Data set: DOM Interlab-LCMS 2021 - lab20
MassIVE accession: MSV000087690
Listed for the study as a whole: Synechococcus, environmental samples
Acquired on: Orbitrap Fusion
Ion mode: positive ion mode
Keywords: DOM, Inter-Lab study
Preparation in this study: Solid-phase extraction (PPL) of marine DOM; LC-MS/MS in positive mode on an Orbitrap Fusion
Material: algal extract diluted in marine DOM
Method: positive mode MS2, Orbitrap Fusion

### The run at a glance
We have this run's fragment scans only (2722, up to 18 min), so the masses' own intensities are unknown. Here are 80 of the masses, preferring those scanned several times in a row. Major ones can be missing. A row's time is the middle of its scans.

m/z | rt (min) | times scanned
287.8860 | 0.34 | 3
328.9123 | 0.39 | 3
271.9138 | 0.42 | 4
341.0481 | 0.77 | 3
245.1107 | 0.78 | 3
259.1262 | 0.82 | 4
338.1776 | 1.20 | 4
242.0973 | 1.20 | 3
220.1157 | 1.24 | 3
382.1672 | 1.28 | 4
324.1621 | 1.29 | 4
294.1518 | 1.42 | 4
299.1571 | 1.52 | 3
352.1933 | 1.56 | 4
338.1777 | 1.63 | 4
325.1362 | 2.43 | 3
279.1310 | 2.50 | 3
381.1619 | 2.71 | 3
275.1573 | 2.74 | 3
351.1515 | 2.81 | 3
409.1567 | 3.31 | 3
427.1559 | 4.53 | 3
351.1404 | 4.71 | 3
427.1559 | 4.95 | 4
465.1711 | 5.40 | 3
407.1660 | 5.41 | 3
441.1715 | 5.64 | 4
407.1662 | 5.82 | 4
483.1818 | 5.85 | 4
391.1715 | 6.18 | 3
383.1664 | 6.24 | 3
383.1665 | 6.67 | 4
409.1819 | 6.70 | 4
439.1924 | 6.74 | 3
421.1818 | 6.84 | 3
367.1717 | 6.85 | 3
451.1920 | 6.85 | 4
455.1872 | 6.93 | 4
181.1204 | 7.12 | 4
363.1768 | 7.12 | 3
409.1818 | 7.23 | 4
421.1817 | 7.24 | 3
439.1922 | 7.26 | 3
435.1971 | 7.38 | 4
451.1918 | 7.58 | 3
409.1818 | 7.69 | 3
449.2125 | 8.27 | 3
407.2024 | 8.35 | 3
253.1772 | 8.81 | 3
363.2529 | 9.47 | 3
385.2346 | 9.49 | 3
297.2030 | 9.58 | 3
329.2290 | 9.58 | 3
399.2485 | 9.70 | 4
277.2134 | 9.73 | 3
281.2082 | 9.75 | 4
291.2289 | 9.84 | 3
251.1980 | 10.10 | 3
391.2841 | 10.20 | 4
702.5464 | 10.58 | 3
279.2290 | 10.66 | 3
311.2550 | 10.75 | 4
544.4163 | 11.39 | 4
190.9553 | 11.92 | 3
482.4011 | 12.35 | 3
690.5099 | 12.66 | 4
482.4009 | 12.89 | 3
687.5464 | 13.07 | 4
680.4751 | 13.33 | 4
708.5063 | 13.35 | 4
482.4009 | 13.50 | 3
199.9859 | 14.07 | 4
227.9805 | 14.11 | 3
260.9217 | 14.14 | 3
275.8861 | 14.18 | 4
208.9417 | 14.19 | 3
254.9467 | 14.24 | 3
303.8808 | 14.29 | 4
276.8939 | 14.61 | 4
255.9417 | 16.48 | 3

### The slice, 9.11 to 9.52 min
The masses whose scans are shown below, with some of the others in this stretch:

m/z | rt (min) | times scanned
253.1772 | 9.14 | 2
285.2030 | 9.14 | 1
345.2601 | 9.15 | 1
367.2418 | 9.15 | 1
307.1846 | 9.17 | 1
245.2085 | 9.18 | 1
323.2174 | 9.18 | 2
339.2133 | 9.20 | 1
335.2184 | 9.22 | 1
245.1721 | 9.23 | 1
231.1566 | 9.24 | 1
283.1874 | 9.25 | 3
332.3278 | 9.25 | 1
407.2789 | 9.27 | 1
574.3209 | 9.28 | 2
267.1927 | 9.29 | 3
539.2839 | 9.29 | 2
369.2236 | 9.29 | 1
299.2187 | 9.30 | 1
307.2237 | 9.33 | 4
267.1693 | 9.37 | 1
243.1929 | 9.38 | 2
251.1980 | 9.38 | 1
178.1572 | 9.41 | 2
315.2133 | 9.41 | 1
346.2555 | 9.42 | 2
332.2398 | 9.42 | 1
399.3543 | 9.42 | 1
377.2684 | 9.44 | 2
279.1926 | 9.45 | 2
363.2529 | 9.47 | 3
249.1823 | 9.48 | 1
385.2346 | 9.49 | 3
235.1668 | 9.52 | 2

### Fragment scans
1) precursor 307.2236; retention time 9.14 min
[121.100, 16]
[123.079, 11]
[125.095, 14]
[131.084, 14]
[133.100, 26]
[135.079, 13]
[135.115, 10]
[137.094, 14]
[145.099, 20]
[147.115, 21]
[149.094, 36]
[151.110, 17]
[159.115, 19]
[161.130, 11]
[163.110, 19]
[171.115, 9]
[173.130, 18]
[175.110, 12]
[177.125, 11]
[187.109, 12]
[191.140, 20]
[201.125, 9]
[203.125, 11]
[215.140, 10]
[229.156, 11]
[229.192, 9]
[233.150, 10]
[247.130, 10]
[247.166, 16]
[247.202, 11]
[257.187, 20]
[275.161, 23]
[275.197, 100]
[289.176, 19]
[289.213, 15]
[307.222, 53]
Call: The ion is C19H31O3+. Confidence 1.00.

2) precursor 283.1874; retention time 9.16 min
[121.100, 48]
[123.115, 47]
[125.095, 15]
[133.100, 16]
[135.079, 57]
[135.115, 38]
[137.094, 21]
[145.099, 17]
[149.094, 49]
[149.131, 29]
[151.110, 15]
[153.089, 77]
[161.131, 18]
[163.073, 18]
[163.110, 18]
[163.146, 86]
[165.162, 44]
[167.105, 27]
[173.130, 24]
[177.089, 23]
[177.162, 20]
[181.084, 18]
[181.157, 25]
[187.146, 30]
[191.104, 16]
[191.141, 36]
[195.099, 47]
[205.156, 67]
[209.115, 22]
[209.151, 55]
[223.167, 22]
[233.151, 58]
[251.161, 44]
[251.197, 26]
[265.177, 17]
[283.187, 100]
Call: The ion is C16H27O4+. Confidence 1.00.

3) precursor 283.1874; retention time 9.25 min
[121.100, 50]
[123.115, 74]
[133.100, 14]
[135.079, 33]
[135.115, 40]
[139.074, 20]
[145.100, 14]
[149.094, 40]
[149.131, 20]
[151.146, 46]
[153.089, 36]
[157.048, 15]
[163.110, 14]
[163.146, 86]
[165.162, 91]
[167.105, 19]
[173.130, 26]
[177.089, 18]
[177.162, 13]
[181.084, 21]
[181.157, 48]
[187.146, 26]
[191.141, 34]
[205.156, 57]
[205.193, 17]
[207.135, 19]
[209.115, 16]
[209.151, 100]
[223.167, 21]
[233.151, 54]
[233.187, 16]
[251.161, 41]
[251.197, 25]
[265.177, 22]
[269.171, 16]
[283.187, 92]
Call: Likely formula C16H26O4 ([M+H]+, ion C16H27O4+). Confidence 0.84.

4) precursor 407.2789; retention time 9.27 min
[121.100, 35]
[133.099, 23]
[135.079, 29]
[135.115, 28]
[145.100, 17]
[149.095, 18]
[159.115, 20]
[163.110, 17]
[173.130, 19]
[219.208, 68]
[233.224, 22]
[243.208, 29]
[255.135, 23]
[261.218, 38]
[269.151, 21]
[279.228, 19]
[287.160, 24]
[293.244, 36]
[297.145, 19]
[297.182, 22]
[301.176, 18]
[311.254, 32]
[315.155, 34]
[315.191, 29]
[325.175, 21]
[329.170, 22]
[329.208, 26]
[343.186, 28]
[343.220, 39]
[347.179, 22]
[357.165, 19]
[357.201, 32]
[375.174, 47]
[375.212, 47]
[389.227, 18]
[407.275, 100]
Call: Small ions: 159.115 C12H15+, 135.115 C10H15+, 135.079 C9H11O+, 133.099 C10H13+, 121.100 C9H13+.

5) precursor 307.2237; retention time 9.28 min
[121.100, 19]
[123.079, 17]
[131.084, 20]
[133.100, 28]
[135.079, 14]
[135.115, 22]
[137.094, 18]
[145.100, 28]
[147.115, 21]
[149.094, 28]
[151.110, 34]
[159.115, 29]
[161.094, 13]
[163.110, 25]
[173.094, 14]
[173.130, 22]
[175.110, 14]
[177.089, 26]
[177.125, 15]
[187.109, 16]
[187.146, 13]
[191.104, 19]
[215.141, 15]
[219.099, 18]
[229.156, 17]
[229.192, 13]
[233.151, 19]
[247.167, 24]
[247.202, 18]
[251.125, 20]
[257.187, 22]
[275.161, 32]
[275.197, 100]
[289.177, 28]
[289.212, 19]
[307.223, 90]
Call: The ion is C19H31O3+. Confidence 1.00.

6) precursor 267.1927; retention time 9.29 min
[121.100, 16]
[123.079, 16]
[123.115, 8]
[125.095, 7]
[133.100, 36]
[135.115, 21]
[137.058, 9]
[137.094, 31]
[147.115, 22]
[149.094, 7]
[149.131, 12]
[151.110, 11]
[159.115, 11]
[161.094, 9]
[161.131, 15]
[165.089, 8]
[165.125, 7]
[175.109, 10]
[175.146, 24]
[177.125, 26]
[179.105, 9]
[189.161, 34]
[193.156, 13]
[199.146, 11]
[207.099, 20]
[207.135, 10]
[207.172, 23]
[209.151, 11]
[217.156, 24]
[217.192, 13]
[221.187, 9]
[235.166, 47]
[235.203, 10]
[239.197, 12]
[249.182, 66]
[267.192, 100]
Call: The ion is C16H27O3+. Confidence 1.00.

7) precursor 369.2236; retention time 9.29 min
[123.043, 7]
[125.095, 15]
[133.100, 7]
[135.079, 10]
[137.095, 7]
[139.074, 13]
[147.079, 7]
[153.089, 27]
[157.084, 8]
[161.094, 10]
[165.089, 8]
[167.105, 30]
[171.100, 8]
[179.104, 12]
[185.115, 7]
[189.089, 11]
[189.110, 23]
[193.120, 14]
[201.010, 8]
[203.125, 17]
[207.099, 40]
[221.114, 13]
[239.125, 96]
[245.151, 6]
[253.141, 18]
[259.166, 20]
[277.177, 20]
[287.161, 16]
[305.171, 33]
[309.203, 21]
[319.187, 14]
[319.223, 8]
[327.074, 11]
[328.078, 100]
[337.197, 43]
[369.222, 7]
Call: Precursor loses CH4O to 337.197, C2H4O2 to 309.203. Likely formula C20H32O6 ([M+H]+, ion C20H33O6+). Confidence 0.86.

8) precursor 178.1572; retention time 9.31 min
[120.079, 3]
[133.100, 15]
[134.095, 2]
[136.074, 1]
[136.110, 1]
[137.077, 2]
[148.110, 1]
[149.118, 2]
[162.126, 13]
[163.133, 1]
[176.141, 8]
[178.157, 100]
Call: Likely formula C12H19N ([M+H]+, ion C12H20N+). Confidence 0.98. Likely class: Benzene and substituted derivatives.
Ranked candidates for C12H19N [M+H]+: 2,6-Diisopropylaniline, CC(C)c1cccc(C(C)C)c1N (0.31); not listed (0.69)

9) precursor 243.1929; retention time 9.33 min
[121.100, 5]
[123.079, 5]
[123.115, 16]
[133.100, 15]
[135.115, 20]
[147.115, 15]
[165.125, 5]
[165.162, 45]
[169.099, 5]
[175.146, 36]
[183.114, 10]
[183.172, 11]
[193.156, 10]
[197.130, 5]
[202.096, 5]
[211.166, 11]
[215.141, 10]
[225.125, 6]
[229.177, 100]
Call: Likely formula C14H26O3 ([M+H]+, ion C14H27O3+). Confidence 0.92.

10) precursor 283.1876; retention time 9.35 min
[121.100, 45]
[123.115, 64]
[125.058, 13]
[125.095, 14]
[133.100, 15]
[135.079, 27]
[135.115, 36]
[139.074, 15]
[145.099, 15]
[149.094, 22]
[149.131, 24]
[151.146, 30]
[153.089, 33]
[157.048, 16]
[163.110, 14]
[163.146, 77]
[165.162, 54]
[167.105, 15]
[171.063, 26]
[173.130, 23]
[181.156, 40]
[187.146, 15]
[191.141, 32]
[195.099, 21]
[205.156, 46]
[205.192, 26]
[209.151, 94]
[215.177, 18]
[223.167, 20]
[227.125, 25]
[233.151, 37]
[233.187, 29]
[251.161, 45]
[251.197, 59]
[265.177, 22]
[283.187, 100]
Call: Likely formula C16H26O4 ([M+H]+, ion C16H27O4+). Confidence 0.82.

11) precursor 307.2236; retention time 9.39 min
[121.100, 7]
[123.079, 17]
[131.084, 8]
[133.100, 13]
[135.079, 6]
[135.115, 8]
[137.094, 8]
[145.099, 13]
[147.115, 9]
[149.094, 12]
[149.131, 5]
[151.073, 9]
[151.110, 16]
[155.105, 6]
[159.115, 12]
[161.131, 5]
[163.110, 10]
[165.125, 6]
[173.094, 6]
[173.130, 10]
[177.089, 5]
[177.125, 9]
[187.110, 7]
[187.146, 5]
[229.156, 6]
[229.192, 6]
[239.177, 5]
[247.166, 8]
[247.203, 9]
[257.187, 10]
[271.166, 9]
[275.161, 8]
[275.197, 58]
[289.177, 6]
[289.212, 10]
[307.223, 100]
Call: The ion is C19H31O3+. Confidence 1.00.

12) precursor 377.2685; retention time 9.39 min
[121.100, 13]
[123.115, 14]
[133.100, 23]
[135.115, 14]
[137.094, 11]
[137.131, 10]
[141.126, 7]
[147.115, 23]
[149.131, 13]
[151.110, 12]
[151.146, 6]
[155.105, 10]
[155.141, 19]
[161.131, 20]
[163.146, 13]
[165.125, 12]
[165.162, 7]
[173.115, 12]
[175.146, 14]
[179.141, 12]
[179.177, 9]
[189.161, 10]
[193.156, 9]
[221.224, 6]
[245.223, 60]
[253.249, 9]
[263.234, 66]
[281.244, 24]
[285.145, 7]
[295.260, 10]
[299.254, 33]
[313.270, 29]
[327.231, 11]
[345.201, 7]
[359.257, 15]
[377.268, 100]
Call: Best formula C20H40O4S as [M+H]+; not identified further.

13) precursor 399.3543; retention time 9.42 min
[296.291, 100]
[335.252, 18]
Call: Tentatively pendecamaine, CCCCCCCCCCCCCCCC(=O)NCCC[N+](C)(C)CC(=O)[O-] or a related isomer (C23H46N2O3, [M+H]+). Confidence 0.52. Likely class: Carboxylic acids and derivatives.

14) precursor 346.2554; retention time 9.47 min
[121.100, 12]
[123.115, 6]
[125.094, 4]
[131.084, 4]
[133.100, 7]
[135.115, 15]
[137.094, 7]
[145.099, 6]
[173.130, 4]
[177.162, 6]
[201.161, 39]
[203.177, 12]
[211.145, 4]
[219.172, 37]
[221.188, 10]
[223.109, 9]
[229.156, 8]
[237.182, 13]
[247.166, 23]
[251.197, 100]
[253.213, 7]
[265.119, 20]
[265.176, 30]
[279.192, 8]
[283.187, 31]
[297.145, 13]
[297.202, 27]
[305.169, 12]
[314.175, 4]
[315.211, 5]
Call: The ion is C18H36NO5+. Confidence 1.00.

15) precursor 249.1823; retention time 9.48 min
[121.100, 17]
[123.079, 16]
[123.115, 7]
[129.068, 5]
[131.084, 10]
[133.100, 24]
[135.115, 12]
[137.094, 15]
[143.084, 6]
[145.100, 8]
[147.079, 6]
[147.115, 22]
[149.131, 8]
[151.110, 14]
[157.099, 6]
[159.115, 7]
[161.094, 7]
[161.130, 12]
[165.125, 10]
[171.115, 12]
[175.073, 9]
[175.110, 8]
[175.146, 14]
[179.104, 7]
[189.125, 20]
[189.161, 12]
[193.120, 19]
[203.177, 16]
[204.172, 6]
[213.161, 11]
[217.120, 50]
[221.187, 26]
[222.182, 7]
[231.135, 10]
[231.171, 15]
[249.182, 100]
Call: Precursor loses H2O to 231.171, CO to 221.187, CH2O2 to 203.177, C4H8 to 193.120. The ion is C16H25O2+. Confidence 1.00.

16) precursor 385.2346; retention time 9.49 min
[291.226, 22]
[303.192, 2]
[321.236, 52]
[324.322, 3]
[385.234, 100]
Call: Tentative composition C19H38NaO4S+. Confidence 0.73.

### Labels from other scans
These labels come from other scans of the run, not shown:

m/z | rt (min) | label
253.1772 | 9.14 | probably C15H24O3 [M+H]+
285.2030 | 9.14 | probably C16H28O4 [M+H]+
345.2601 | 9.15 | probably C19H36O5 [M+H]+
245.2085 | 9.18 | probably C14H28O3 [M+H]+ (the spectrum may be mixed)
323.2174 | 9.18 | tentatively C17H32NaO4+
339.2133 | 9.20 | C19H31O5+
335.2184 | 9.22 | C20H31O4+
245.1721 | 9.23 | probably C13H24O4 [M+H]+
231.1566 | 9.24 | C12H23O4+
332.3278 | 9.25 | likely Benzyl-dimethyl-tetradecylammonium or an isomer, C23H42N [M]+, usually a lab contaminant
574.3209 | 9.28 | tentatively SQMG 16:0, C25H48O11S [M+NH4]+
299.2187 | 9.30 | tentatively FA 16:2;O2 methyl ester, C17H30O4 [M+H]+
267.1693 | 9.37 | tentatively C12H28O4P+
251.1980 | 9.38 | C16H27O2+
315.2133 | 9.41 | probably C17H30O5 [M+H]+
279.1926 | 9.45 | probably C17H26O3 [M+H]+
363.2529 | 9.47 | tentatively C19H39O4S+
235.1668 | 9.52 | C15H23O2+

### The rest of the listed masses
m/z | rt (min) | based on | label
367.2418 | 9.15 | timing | probably [M+Na]+ of the molecule that gives 345.2601 (C19H36O5)
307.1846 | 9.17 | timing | probably [M+Na]+ of the molecule that gives 285.2030 (C16H28O4)
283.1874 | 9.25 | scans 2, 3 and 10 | probably C16H26O4 [M+H]+
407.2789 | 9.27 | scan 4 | unknown
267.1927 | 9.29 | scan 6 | C16H27O3+
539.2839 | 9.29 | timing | probably [M+H-H2O]+ of the molecule that gives 574.3209 (tentatively SQMG 16:0)
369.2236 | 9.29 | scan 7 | probably C20H32O6 [M+H]+
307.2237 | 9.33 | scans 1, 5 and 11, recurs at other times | C19H31O3+ (perhaps background, or a peak's tail)
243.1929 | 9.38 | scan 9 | probably C14H26O3 [M+H]+
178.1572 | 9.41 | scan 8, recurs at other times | probably C12H19N [M+H]+ (perhaps background, or a peak's tail)
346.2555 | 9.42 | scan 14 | C18H36NO5+
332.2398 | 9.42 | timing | probably [M+NH4]+ of the molecule that gives 315.2133 (C17H30O5)
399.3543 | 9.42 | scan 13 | tentatively pendecamaine or an isomer, C23H46N2O3 [M+H]+, usually a lab contaminant
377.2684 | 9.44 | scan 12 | probably C20H40O4S [M+H]+
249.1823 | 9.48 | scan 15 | C16H25O2+
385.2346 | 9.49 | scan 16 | tentatively C19H38NaO4S+

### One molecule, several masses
- At 9.14 min, 2 masses probably come from one molecule, C16H28O4: 285.2030 [M+H]+ and 307.1846 [M+Na]+.
- At 9.15 min, 2 masses probably come from one molecule, C19H36O5: 345.2601 [M+H]+ and 367.2418 [M+Na]+.
- At 9.28 min, 2 masses probably come from one molecule, tentatively SQMG 16:0 (C25H48O11S): 574.3209 [M+NH4]+ and 539.2839 [M+H-H2O]+.
- At 9.41 min, 2 masses probably come from one molecule, C17H30O5: 315.2133 [M+H]+ and 332.2398 [M+NH4]+.